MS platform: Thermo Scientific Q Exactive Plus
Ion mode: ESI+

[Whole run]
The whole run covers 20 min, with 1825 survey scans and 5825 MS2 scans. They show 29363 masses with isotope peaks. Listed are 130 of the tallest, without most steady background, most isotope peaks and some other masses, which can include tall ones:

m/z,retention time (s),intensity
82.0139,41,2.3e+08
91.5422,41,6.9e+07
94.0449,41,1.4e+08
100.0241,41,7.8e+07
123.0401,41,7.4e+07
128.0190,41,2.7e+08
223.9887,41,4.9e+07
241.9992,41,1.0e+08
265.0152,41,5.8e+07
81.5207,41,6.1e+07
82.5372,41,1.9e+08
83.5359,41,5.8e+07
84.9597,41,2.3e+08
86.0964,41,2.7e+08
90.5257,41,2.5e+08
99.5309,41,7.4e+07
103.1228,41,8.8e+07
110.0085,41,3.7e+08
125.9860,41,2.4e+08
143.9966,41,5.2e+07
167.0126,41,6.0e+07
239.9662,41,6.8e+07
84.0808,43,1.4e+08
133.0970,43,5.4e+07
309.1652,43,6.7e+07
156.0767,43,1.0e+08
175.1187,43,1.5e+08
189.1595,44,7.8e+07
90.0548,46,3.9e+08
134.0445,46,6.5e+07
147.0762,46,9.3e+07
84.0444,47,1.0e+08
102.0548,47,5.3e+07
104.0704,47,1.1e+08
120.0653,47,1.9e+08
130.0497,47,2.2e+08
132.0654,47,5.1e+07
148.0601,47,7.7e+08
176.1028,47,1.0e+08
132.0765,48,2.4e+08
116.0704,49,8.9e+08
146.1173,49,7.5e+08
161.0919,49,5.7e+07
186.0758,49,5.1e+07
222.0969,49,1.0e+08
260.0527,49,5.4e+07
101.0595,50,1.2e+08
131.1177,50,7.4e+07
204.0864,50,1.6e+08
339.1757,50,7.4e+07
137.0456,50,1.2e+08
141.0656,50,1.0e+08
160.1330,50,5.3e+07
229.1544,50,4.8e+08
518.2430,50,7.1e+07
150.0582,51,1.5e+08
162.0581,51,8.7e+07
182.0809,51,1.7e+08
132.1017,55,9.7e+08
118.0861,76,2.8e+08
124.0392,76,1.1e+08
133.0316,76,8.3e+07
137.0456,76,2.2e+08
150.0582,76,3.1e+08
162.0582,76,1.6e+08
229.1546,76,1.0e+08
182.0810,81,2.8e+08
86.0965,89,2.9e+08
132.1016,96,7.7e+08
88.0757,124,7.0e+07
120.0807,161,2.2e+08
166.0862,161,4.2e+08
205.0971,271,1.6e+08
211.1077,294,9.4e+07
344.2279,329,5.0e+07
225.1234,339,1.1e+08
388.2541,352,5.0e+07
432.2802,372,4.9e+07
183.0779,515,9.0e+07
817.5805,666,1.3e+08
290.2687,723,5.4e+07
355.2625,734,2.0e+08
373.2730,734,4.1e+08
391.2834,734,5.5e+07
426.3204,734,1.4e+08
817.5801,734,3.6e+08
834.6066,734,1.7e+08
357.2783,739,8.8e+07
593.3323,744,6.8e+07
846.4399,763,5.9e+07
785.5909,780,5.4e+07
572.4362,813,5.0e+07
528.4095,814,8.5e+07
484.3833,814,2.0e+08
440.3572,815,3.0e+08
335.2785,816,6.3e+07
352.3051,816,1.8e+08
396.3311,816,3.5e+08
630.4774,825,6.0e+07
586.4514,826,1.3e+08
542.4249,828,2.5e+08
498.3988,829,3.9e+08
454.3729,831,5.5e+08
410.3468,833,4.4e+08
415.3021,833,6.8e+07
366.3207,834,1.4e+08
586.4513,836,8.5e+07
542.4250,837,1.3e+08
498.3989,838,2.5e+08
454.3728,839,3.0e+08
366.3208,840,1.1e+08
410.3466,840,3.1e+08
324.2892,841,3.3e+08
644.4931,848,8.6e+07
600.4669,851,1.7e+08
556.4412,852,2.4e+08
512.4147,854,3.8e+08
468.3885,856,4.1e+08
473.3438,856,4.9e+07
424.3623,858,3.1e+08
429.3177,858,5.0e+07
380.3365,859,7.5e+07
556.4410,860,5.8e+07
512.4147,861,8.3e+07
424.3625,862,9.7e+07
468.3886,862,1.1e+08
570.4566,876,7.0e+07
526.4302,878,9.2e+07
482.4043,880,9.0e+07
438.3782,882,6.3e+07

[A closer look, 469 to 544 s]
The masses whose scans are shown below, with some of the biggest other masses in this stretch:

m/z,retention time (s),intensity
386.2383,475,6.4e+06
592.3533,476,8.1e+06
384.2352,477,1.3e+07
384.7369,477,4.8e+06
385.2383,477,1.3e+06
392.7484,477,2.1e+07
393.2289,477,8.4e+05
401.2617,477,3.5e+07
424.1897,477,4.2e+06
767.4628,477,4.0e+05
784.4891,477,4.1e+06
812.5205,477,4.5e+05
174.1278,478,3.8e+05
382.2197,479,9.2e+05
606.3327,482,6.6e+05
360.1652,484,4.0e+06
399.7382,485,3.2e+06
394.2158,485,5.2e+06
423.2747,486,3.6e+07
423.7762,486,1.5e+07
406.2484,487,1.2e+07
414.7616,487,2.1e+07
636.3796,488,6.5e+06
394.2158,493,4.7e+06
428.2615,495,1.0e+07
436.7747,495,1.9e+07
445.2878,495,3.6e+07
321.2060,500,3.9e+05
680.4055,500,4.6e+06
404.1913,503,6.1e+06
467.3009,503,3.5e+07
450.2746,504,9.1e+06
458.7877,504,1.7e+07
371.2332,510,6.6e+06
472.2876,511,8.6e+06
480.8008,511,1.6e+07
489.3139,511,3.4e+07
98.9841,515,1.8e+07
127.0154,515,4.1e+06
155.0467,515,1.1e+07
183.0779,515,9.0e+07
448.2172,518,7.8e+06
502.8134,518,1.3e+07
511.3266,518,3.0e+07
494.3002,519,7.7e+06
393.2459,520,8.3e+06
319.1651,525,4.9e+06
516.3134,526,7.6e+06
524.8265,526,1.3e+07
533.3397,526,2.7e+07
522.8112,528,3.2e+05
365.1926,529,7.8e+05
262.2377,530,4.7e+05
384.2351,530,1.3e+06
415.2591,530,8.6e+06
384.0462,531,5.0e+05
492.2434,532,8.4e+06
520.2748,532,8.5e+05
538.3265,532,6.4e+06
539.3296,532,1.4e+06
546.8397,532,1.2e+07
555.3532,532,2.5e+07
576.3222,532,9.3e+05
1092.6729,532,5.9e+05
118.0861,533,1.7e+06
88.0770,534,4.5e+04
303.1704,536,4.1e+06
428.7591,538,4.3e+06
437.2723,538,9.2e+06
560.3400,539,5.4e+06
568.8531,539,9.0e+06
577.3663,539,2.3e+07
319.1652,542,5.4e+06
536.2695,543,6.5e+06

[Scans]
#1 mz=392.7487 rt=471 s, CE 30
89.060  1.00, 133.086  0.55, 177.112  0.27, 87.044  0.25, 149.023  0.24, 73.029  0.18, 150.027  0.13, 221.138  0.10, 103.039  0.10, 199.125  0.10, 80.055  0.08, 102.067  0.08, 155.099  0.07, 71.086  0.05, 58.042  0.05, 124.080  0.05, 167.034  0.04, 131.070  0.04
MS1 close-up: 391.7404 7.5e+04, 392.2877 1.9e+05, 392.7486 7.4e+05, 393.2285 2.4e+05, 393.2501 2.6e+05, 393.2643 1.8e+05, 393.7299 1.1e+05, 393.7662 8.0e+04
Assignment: Likely multiply charged ion. This ion alone may not settle the call. (p = 0.90) The spectrum may be mixed.

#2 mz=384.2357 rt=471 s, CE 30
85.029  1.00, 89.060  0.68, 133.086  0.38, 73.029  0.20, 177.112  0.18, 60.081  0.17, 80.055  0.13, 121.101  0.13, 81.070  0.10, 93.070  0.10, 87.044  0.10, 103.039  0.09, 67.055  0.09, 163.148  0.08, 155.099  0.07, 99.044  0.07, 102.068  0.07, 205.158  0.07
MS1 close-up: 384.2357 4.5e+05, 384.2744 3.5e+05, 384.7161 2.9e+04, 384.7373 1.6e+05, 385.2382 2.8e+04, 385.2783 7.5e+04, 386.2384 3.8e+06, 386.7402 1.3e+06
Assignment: Likely multiply charged ion. This ion alone may not settle the call. (p = 0.90) The spectrum may be mixed.

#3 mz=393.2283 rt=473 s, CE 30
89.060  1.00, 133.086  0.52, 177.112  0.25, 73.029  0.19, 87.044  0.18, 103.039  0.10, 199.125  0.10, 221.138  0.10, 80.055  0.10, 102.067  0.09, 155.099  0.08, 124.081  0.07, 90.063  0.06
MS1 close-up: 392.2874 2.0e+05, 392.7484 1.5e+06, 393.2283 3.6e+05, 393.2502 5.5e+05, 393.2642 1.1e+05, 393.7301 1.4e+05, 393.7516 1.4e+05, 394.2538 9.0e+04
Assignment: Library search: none. Formula candidates: C22H33O6+ 0.16. Fragments with one fitting formula: 103.039 C4H7O3+, 89.060 C4H9O2+, 87.044 C4H7O2+, 73.029 C3H5O2+. Commonly read as 89.060 (polyethylene glycol unit), though other structures fit. The spectrum may be mixed.

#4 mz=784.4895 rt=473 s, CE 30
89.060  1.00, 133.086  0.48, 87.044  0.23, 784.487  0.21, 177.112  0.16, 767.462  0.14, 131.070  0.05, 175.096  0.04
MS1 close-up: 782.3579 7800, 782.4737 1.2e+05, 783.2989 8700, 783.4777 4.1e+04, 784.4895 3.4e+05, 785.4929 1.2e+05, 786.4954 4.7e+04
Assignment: Likely HO-PEG17-OH, OCCOCCOCCOCCOCCOCCOCCOCCOCCOCCOCCOCCOCCOCCOCCOCCOCCO (C34H70O18, [M+NH4]+). (p = 0.86). Class: Organooxygen compounds.
Chance of each structure for C34H70O18 [M+NH4]+: 0.86 HO-PEG17-OH, OCCOCCOCCOCCOCCOCCOCCOCCOCCOCCOCCOCCOCCOCCOCCOCCOCCO | 0.14 not listed
Assigned peaks: 784.487 C34H74NO18+ (precursor) | 767.462 C34H71O18+ | 177.112 C8H17O4+ (*CCOCCOCCOCCO) | 175.096 C8H15O4+ | 131.070 C6H11O3+ | 89.060 C4H9O2+ (*CCOCCO) | 87.044 C4H7O2+

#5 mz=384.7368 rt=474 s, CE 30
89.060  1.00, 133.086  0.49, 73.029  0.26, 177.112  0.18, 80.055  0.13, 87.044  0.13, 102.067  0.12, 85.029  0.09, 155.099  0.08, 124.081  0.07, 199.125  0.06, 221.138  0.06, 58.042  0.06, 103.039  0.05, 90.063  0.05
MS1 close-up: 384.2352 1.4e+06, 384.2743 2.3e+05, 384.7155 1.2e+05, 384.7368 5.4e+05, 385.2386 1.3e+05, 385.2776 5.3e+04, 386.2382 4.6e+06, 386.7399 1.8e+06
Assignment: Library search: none. No confident formula. Fragments with one fitting formula: 103.039 C4H7O3+, 89.060 C4H9O2+, 87.044 C4H7O2+, 85.029 C4H5O2+, 73.029 C3H5O2+. Commonly read as 89.060 (polyethylene glycol unit), though other structures fit. The spectrum may be mixed.

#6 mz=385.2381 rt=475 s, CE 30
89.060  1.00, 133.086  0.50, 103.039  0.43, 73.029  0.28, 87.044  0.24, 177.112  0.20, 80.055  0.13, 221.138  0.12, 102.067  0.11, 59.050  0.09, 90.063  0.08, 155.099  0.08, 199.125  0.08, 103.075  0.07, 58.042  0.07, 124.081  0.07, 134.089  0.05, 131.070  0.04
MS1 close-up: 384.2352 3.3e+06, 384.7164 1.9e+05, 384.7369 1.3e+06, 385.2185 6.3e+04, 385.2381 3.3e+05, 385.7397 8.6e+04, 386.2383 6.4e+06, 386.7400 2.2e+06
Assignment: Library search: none. No confident formula. Fragments with one fitting formula: 103.039 C4H7O3+, 89.060 C4H9O2+, 87.044 C4H7O2+, 73.029 C3H5O2+, 59.050 C3H7O+. Commonly read as 89.060 (polyethylene glycol unit), though other structures fit. The spectrum may be mixed.

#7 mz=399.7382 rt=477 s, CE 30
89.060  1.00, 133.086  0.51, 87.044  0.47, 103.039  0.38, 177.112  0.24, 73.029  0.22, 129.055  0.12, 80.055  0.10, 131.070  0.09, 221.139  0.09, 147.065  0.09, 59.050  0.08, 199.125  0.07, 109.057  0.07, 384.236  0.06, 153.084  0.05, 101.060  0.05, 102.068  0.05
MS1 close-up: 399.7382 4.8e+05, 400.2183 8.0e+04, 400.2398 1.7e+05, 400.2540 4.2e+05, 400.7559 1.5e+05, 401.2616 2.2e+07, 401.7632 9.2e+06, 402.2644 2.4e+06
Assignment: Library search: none. No confident formula. Fragments with one fitting formula: 147.065 C6H11O4+, 131.070 C6H11O3+, 129.055 C6H9O3+, 103.039 C4H7O3+, 101.060 C5H9O2+, 89.060 C4H9O2+, 87.044 C4H7O2+, 73.029 C3H5O2+, 59.050 C3H7O+. Commonly read as 89.060 (polyethylene glycol unit), though other structures fit. The spectrum may be mixed.

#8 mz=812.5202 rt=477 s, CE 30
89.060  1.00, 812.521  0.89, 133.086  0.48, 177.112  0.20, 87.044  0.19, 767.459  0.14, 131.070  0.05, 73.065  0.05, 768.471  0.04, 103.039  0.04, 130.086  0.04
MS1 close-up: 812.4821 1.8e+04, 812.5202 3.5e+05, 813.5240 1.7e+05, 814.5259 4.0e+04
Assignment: C36H78NO18+; most likely C36H74O18 as [M+NH4]+. No structure assigned. (p = 0.85). Class: Organooxygen compounds. This scan alone may not settle the call.
Chance of each structure for C36H74O18 [M+NH4]+: 0.29 CCC(COCCOCCOCCOCCOCCO)(COCCOCCOCCOCCOCCO)COCCOCCOCCOCCOCCO | 0.04 CCC(COCCOCCOCCOCCO)(COCCOCCOCCOCCO)COCCOCCOCCOCCOCCOCCOCCO (in silico) | 0.03 CCC(CO)(COCCOCCOCCOCCOCCOCCOCCO)COCCOCCOCCOCCOCCOCCOCCOCCO (in silico) | 0.64 not listed
Assigned peaks: 812.521 C36H78NO18+ (precursor) | 177.112 C8H17O4+ | 131.070 C6H11O3+ | 103.039 C4H7O3+ | 89.060 C4H9O2+ | 87.044 C4H7O2+ | 73.065 C4H9O+

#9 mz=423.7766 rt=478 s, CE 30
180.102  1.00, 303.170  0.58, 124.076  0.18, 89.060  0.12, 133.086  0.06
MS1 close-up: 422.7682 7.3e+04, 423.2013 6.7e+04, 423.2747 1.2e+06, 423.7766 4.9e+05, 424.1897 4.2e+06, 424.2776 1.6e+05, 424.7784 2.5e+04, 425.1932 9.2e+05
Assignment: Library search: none. No confident formula. Fragments with one fitting formula: 124.076 C7H10NO+, 89.060 C4H9O2+. The spectrum may be mixed.

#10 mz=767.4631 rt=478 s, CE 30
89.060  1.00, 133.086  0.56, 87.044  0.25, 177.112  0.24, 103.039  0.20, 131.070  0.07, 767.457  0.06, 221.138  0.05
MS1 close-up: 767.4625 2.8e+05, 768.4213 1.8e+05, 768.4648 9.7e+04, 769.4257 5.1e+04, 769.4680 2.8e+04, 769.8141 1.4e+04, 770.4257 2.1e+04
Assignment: Comes out with scan 4, and the two masses fit one molecule, C34H70O18, as [M+NH4]+ there and [M+H]+ here. Likely HO-PEG17-OH, OCCOCCOCCOCCOCCOCCOCCOCCOCCOCCOCCOCCOCCOCCOCCOCCOCCO (C34H70O18, [M+H]+). (p = 0.80). Class: Organooxygen compounds.
Chance of each structure for C34H70O18 [M+H]+: 0.80 HO-PEG17-OH, OCCOCCOCCOCCOCCOCCOCCOCCOCCOCCOCCOCCOCCOCCOCCOCCOCCO | 0.20 not listed
Assigned peaks: 767.457 C34H71O18+ (precursor) | 221.138 C10H21O5+ (*CCOCCOCCOCCOCCO) | 177.112 C8H17O4+ (*CCOCCOCCOCCO) | 131.070 C6H11O3+ | 103.039 C4H7O3+ | 89.060 C4H9O2+ (*CCOCCO) | 87.044 C4H7O2+

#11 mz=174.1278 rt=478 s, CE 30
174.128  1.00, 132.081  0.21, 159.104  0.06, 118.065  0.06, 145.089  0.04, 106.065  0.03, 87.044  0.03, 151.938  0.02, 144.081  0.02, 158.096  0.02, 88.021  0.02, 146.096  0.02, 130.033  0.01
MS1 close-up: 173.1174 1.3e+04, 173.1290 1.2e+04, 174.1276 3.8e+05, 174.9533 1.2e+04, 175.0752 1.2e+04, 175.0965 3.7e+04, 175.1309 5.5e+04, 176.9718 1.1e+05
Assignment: [M+H]+ of C12H15N; probably 2,2,4-Trimethyl-1,2-dihydroquinoline, CC1=CC(C)(C)Nc2ccccc21 or a near isomer. (p = 0.72). Class: Quinolines and derivatives.
Chance of each structure for C12H15N [M+H]+: 0.43 2,2,4-Trimethyl-1,2-dihydroquinoline, CC1=CC(C)(C)Nc2ccccc21 | 0.57 not listed
Assigned peaks: 174.128 C12H16N+ (precursor) | 159.104 C11H13N+• | 158.096 C11H12N+ | 146.096 C10H12N+ | 145.089 C10H11N+• | 144.081 C10H10N+ | 132.081 C9H10N+ | 118.065 C8H8N+ | 106.065 C7H8N+

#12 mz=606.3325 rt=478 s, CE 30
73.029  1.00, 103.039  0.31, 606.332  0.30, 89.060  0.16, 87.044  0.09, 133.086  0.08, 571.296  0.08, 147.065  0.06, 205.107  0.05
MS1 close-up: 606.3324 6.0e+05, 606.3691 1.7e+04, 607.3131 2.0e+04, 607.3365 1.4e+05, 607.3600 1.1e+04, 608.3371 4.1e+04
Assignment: C25H52NO15+; most likely C25H48O15 as [M+NH4]+. No structure assigned. (p = 0.82). Class: Carboxylic acids and derivatives.
Chance of each structure for C25H48O15 [M+NH4]+: 0.15 O=COCCOCCOCCOCCOCCOCCOCCOCCOCCOCCOCCOCC(=O)O (in silico) | 0.07 COC(=O)COCCOCCOCCOCCOCCOCCOCCOCCOCCOCCOCC(=O)O | 0.78 not listed
Assigned peaks: 606.332 C25H52NO15+ (precursor) | 571.296 C25H47O14+ | 205.107 C9H17O5+ | 147.065 C6H11O4+ | 103.039 C4H7O3+ | 89.060 C4H9O2+ | 87.044 C4H7O2+ | 73.029 C3H5O2+

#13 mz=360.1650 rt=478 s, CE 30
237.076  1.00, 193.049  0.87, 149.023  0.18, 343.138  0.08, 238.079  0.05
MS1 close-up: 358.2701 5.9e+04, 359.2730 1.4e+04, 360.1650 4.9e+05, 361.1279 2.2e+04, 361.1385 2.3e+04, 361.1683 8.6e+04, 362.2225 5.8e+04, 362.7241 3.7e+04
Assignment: C16H26NO8+; most likely C16H22O8 as [M+NH4]+. No structure assigned. (p = 1.00). Class: Benzene and substituted derivatives.
Chance of each structure for C16H22O8 [M+NH4]+: 0.45 O=C(OCCO)c1ccc(C(=O)OCCOCCOCCO)cc1 | 0.22 bis[2-(2-hydroxyethoxy)ethyl] benzene-1,4-dicarboxylate, O=C(OCCOCCO)c1ccc(C(=O)OCCOCCO)cc1 | 0.07 bis[2-(2-hydroxyethoxy)ethyl] benzene-1,2-dicarboxylate, O=C(OCCOCCO)c1ccccc1C(=O)OCCOCCO | 0.05 bis[2-(2-hydroxyethoxy)ethyl] benzene-1,3-dicarboxylate, O=C(OCCOCCO)c1cccc(C(=O)OCCOCCO)c1 | 0.21 not listed
Assigned peaks: 343.138 C16H23O8+ | 193.049 C10H9O4+ | 149.023 C8H5O3+

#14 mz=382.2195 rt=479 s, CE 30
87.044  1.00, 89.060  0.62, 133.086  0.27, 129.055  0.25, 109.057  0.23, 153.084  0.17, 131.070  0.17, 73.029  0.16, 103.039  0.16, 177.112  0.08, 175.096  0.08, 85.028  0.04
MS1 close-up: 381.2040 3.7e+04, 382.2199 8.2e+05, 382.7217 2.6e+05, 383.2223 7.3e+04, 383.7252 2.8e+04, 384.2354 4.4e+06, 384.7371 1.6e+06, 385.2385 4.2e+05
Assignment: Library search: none. Formula candidates: C18H33NNaO6+ 0.08. Fragments with one fitting formula: 131.070 C6H11O3+, 129.055 C6H9O3+, 103.039 C4H7O3+, 89.060 C4H9O2+, 87.044 C4H7O2+, 73.029 C3H5O2+. Commonly read as 89.060 (polyethylene glycol unit), though other structures fit.

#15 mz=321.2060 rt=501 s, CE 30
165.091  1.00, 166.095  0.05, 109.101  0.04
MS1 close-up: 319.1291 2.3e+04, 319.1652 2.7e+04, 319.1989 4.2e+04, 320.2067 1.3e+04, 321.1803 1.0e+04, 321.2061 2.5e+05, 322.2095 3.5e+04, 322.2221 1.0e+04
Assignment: Tentatively 5'-Carboxy-alpha-chromanol, Cc1c(C)c2c(c(C)c1O)CCC(C)(CCCC(C)C(=O)O)O2 (C19H28O4, [M+H]+). (p = 0.62).
Chance of each structure for C19H28O4 [M+H]+: 0.62 5'-Carboxy-alpha-chromanol, Cc1c(C)c2c(c(C)c1O)CCC(C)(CCCC(C)C(=O)O)O2 | 0.05 Cc1c(C)c2c(c(C)c1O)CCC(C)(CCC(=O)OC(C)C)O2 | 0.33 not listed
Assigned peaks: 165.091 C10H13O2+ | 109.101 C8H13+

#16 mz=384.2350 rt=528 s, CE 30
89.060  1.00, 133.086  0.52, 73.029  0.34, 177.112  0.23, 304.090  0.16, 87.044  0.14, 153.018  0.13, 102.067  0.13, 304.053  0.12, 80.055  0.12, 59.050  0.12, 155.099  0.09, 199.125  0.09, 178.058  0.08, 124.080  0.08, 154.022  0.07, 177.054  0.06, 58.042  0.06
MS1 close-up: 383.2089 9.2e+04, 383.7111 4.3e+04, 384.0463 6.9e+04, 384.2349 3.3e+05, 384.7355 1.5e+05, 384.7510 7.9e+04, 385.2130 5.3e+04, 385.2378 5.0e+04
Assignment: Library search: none. No confident formula. Fragments with one fitting formula: 89.060 C4H9O2+, 87.044 C4H7O2+, 73.029 C3H5O2+, 59.050 C3H7O+. Commonly read as 89.060 (polyethylene glycol unit), though other structures fit. The spectrum may be mixed.

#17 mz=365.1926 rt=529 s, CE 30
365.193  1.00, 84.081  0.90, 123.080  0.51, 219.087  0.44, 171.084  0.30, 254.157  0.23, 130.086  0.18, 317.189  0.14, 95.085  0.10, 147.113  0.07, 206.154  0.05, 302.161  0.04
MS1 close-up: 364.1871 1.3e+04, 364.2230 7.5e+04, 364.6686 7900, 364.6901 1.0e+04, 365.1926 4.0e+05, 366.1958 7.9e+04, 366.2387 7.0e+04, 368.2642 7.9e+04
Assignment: C16H33N2O3S2+; most likely C16H32N2O3S2 as [M+H]+. No structure assigned. (p = 0.78). Class: Carboxylic acids and derivatives.
Chance of each structure for C16H32N2O3S2 [M+H]+: 0.18 CSCCC(CCCCC(=O)NCCCCC(N)C(=O)O)SC (in silico) | 0.82 not listed
Assigned peaks: 365.193 C16H33N2O3S2+ (precursor) | 317.189 C15H29N2O3S+ | 302.161 C15H28NOS2+ | 254.157 C14H24NOS+ | 219.087 C10H19OS2+ | 206.154 C13H20NO+ | 171.084 C9H15OS+ | 147.113 C6H15N2O2+ | 130.086 C6H12NO2+ | 123.080 C8H11O+ | 95.085 C7H11+ | 84.081 C5H10N+

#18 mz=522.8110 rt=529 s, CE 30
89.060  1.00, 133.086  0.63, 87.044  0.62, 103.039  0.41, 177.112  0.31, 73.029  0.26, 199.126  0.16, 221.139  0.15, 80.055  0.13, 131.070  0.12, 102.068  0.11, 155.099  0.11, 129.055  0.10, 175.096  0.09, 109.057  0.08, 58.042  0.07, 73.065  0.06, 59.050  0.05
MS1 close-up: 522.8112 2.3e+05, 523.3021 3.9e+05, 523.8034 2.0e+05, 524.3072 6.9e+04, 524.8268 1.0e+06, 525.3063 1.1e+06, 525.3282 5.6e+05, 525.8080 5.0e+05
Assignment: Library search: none. No confident formula. Fragments with one fitting formula: 131.070 C6H11O3+, 129.055 C6H9O3+, 103.039 C4H7O3+, 89.060 C4H9O2+, 87.044 C4H7O2+, 73.065 C4H9O+, 73.029 C3H5O2+, 59.050 C3H7O+. Commonly read as 89.060 (polyethylene glycol unit), though other structures fit. The spectrum may be mixed.

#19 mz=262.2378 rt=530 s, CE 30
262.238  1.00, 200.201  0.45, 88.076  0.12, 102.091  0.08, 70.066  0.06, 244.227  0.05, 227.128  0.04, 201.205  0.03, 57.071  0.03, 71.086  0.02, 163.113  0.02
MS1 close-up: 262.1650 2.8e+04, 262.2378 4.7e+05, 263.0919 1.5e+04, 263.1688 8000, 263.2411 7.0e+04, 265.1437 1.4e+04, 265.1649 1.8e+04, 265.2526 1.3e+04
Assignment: Likely 2-[2-(2-hydroxyethoxy)ethyl-octylamino]ethanol, CCCCCCCCN(CCO)CCOCCO (C14H31NO3, [M+H]+). (p = 0.70). Class: Organonitrogen compounds.
Chance of each structure for C14H31NO3 [M+H]+: 0.70 2-[2-(2-hydroxyethoxy)ethyl-octylamino]ethanol, CCCCCCCCN(CCO)CCOCCO | 0.30 not listed
Assigned peaks: 262.238 C14H32NO3+ (precursor) | 244.227 C14H30NO2+ | 200.201 C12H26NO+ (*CCN(CCO)CCCCCCCC) | 102.091 C5H12NO+ | 88.076 C4H10NO+ | 71.086 C5H11+ (*CCCCC) | 70.066 C4H8N+ | 57.071 C4H9+ (*CCCC)

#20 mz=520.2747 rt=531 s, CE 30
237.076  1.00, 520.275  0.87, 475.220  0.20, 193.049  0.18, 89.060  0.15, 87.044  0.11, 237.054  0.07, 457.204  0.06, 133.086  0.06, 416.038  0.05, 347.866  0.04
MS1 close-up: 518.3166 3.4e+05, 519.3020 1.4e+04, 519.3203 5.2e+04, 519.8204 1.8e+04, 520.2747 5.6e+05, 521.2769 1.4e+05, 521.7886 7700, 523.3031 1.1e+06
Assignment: Tentative composition C24H42NO11+. (p = 0.72).
Assigned peaks: 520.275 C24H42NO11+ (precursor) | 237.076 C12H13O5+ | 237.054 C15H9O3+ | 193.049 C10H9O4+ | 89.060 C4H9O2+ | 87.044 C4H7O2+

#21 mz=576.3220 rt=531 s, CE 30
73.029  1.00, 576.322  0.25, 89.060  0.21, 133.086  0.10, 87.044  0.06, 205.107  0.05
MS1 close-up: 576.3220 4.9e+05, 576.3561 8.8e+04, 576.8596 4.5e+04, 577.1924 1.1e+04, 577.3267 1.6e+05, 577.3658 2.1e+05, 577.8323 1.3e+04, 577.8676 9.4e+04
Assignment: C24H50NO14+; most likely C24H46O14 as [M+NH4]+. No structure assigned. (p = 0.76). Class: Carboxylic acids and derivatives.
Chance of each structure for C24H46O14 [M+NH4]+: 0.14 O=COCCOCCOCCOCCOCCOCCOCCOCCOCCOCCOCCOC=O (in silico) | 0.12 O=C(O)CCOCCOCCOCCOCCOCCOCCOCCOCCOCCOCCC(=O)O | 0.74 not listed
Assigned peaks: 576.322 C24H50NO14+ (precursor) | 205.107 C9H17O5+ | 89.060 C4H9O2+ | 87.044 C4H7O2+ | 73.029 C3H5O2+

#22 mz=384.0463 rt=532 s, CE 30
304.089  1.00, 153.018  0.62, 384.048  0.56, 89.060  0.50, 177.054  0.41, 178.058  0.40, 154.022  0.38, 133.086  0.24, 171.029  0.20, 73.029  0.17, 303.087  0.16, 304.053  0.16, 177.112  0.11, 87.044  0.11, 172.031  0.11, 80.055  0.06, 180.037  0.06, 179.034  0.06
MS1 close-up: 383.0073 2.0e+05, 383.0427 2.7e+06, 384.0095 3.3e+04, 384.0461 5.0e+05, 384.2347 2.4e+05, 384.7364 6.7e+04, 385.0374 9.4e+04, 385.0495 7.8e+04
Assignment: Composition C16H15O9S+; not identified further. What was isolated is the M+1 isotope of that ion.

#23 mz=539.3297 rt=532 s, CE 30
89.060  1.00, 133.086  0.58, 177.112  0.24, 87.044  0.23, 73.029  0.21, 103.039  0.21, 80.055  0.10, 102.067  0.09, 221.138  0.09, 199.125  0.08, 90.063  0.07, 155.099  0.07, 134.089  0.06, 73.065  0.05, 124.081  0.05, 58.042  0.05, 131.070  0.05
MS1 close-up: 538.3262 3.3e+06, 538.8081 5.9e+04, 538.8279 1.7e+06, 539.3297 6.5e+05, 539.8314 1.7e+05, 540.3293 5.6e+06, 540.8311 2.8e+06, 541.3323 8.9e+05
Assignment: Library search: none. No confident formula. Fragments with one fitting formula: 103.039 C4H7O3+, 89.060 C4H9O2+, 87.044 C4H7O2+, 73.029 C3H5O2+. Commonly read as 89.060 (polyethylene glycol unit), though other structures fit. The spectrum may be mixed.

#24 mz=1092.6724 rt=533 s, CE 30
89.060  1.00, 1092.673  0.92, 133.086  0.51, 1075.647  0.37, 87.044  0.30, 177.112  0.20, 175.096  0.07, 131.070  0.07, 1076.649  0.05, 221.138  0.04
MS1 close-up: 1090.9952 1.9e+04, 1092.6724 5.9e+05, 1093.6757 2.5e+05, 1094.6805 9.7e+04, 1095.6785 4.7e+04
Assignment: Tentatively OCCOCCOCCOCCOCCOCCOCCOCCOCCOCCOCCOCCOCCOCCOCCOCCOCCOCCOCCOCCOCCOCCOCCOCCO (C48H98O25, [M+NH4]+). (p = 0.69).
Chance of each structure for C48H98O25 [M+NH4]+: 0.69 OCCOCCOCCOCCOCCOCCOCCOCCOCCOCCOCCOCCOCCOCCOCCOCCOCCOCCOCCOCCOCCOCCOCCOCCO | 0.31 not listed
Assigned peaks: 1092.673 C48H102NO25+ (precursor) | 1075.647 C48H99O25+ | 221.138 C10H21O5+ | 177.112 C8H17O4+ | 175.096 C8H15O4+ | 131.070 C6H11O3+ | 89.060 C4H9O2+ | 87.044 C4H7O2+

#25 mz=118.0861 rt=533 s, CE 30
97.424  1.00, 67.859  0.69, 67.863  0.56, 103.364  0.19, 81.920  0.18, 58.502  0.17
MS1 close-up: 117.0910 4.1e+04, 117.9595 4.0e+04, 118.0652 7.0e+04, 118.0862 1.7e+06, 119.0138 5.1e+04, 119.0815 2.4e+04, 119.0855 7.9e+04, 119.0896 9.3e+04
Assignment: Tentative composition C5H12NO2+. This scan alone may not settle the call. Much of the strong signal is not assigned to this ion.

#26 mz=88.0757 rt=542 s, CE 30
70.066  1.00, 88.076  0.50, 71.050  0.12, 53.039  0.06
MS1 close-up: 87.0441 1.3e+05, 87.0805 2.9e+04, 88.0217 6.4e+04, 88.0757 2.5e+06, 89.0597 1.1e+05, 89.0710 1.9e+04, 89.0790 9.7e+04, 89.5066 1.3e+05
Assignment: C4H10NO+; most likely C4H9NO as [M+H]+. No structure assigned. (p = 0.96).
Chance of each structure for C4H9NO [M+H]+: 0.13 3-iminobutan-2-ol, CC(=N)C(C)O | 0.08 4-iminobutan-2-ol, CC(O)CC=N | 0.05 4-iminobutan-1-ol, N=CCCCO | 0.74 not listed
Assigned peaks: 88.076 C4H10NO+ (precursor) | 71.050 C4H7O+ | 70.066 C4H8N+ | 53.039 C4H5+

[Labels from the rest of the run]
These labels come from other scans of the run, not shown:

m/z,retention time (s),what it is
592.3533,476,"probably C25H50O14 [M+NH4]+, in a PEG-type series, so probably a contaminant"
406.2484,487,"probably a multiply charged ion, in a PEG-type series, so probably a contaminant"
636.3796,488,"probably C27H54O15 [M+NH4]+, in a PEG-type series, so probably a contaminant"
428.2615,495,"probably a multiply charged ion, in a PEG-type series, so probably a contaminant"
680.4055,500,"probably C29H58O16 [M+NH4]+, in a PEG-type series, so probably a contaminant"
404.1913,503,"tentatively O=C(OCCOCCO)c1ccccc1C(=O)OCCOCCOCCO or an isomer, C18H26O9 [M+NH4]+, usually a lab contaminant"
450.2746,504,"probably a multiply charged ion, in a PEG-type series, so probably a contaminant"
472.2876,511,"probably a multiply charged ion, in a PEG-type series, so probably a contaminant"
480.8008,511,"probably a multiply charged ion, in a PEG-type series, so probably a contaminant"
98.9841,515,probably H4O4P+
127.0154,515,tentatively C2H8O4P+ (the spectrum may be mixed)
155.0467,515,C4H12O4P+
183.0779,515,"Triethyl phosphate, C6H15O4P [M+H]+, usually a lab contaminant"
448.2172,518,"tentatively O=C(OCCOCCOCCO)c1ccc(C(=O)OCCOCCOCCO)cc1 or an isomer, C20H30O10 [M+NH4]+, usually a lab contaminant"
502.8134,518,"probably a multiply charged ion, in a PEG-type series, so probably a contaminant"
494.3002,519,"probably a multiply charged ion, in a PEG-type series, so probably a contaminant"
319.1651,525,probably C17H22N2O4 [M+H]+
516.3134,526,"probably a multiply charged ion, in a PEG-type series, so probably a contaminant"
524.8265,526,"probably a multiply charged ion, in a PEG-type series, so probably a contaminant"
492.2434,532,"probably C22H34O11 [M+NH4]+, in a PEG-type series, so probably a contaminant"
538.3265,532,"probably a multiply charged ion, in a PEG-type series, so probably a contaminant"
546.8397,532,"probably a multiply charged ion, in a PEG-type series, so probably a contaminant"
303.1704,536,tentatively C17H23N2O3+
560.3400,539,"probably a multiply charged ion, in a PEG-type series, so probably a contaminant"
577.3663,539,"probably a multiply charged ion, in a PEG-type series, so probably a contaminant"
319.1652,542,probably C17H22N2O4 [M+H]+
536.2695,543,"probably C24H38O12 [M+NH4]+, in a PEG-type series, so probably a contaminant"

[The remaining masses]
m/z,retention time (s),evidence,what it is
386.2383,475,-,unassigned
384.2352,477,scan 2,"probably a multiply charged ion, in a PEG-type series, so probably a contaminant"
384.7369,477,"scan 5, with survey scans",probably an isotope peak of 384.2352
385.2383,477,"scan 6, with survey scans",probably an isotope peak of 384.2352
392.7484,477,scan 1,"probably a multiply charged ion, in a PEG-type series, so probably a contaminant"
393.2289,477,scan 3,unassigned
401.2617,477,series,"likely a PEG-type polymer or detergent, in a series with steps of C2H4O"
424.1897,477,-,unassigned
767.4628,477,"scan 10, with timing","probably [M+H]+ of the molecule that gives 784.4891 (likely HO-PEG17-OH), usually a lab contaminant"
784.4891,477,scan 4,"likely HO-PEG17-OH, C34H70O18 [M+NH4]+, usually a lab contaminant"
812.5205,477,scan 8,probably C36H74O18 [M+NH4]+
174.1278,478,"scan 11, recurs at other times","likely 2,2,4-Trimethyl-1,2-dihydroquinoline or an isomer, C12H15N [M+H]+, usually a lab contaminant (perhaps background, or a peak's tail)"
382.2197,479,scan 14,unassigned
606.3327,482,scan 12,probably C25H48O15 [M+NH4]+
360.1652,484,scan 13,"probably C16H22O8 [M+NH4]+, in a PEG-type series, so probably a contaminant"
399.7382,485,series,"likely a PEG-type polymer or detergent, in a series with steps of C2H4O"
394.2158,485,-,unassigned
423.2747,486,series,"likely a PEG-type polymer or detergent, in a series with steps of C2H4O"
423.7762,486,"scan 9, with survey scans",probably an isotope peak of 423.2747
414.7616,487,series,"likely a PEG-type polymer or detergent, in a series with steps of C2H4O"
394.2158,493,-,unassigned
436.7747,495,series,"likely a PEG-type polymer or detergent, in a series with steps of C2H4O"
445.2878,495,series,"likely a PEG-type polymer or detergent, in a series with steps of C2H4O"
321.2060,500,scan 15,"tentatively 5'-Carboxy-alpha-chromanol, C19H28O4 [M+H]+"
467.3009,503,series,"likely a PEG-type polymer or detergent, in a series with steps of C2H4O"
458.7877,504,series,"likely a PEG-type polymer or detergent, in a series with steps of C2H4O"
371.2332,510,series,"likely a PEG-type polymer or detergent, in a series with steps of C2H4O"
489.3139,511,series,"likely a PEG-type polymer or detergent, in a series with steps of C2H4O"
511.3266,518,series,"likely a PEG-type polymer or detergent, in a series with steps of C2H4O"
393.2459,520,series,"likely a PEG-type polymer or detergent, in a series with steps of C2H4O"
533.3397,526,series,"likely a PEG-type polymer or detergent, in a series with steps of C2H4O"
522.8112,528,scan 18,unassigned
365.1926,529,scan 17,probably C16H32N2O3S2 [M+H]+
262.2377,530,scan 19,"likely 2-[2-(2-hydroxyethoxy)ethyl-octylamino]ethanol, C14H31NO3 [M+H]+, usually a lab contaminant"
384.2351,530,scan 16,unassigned
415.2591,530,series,"likely a PEG-type polymer or detergent, in a series with steps of C2H4O"
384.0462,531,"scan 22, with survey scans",probably an isotope peak of 383.0428
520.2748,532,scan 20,tentatively C24H42NO11+
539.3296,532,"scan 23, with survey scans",probably an isotope peak of 538.3265
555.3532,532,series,"likely a PEG-type polymer or detergent, in a series with steps of C2H4O"
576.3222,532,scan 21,probably C24H46O14 [M+NH4]+
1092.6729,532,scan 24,"tentatively OCCOCCOCCOCCOCCOCCOCCOCCOCCOCCOCCOCCOCCOCCOCCOCCOCCOCCOCCOCCOCCOCCOCCOCCO, C48H98O25 [M+NH4]+, usually a lab contaminant"
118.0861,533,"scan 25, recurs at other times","tentatively C5H12NO2+ (the spectrum may be mixed) (perhaps background, or a peak's tail)"
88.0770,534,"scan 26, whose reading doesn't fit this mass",unassigned
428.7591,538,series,"likely a PEG-type polymer or detergent, in a series with steps of C2H4O"
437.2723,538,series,"likely a PEG-type polymer or detergent, in a series with steps of C2H4O"
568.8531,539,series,"likely a PEG-type polymer or detergent, in a series with steps of C2H4O"

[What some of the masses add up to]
- At 477 s, 2 masses probably come from one molecule, likely HO-PEG17-OH (C34H70O18), usually a lab contaminant: 784.4891 [M+NH4]+ and 767.4628 [M+H]+.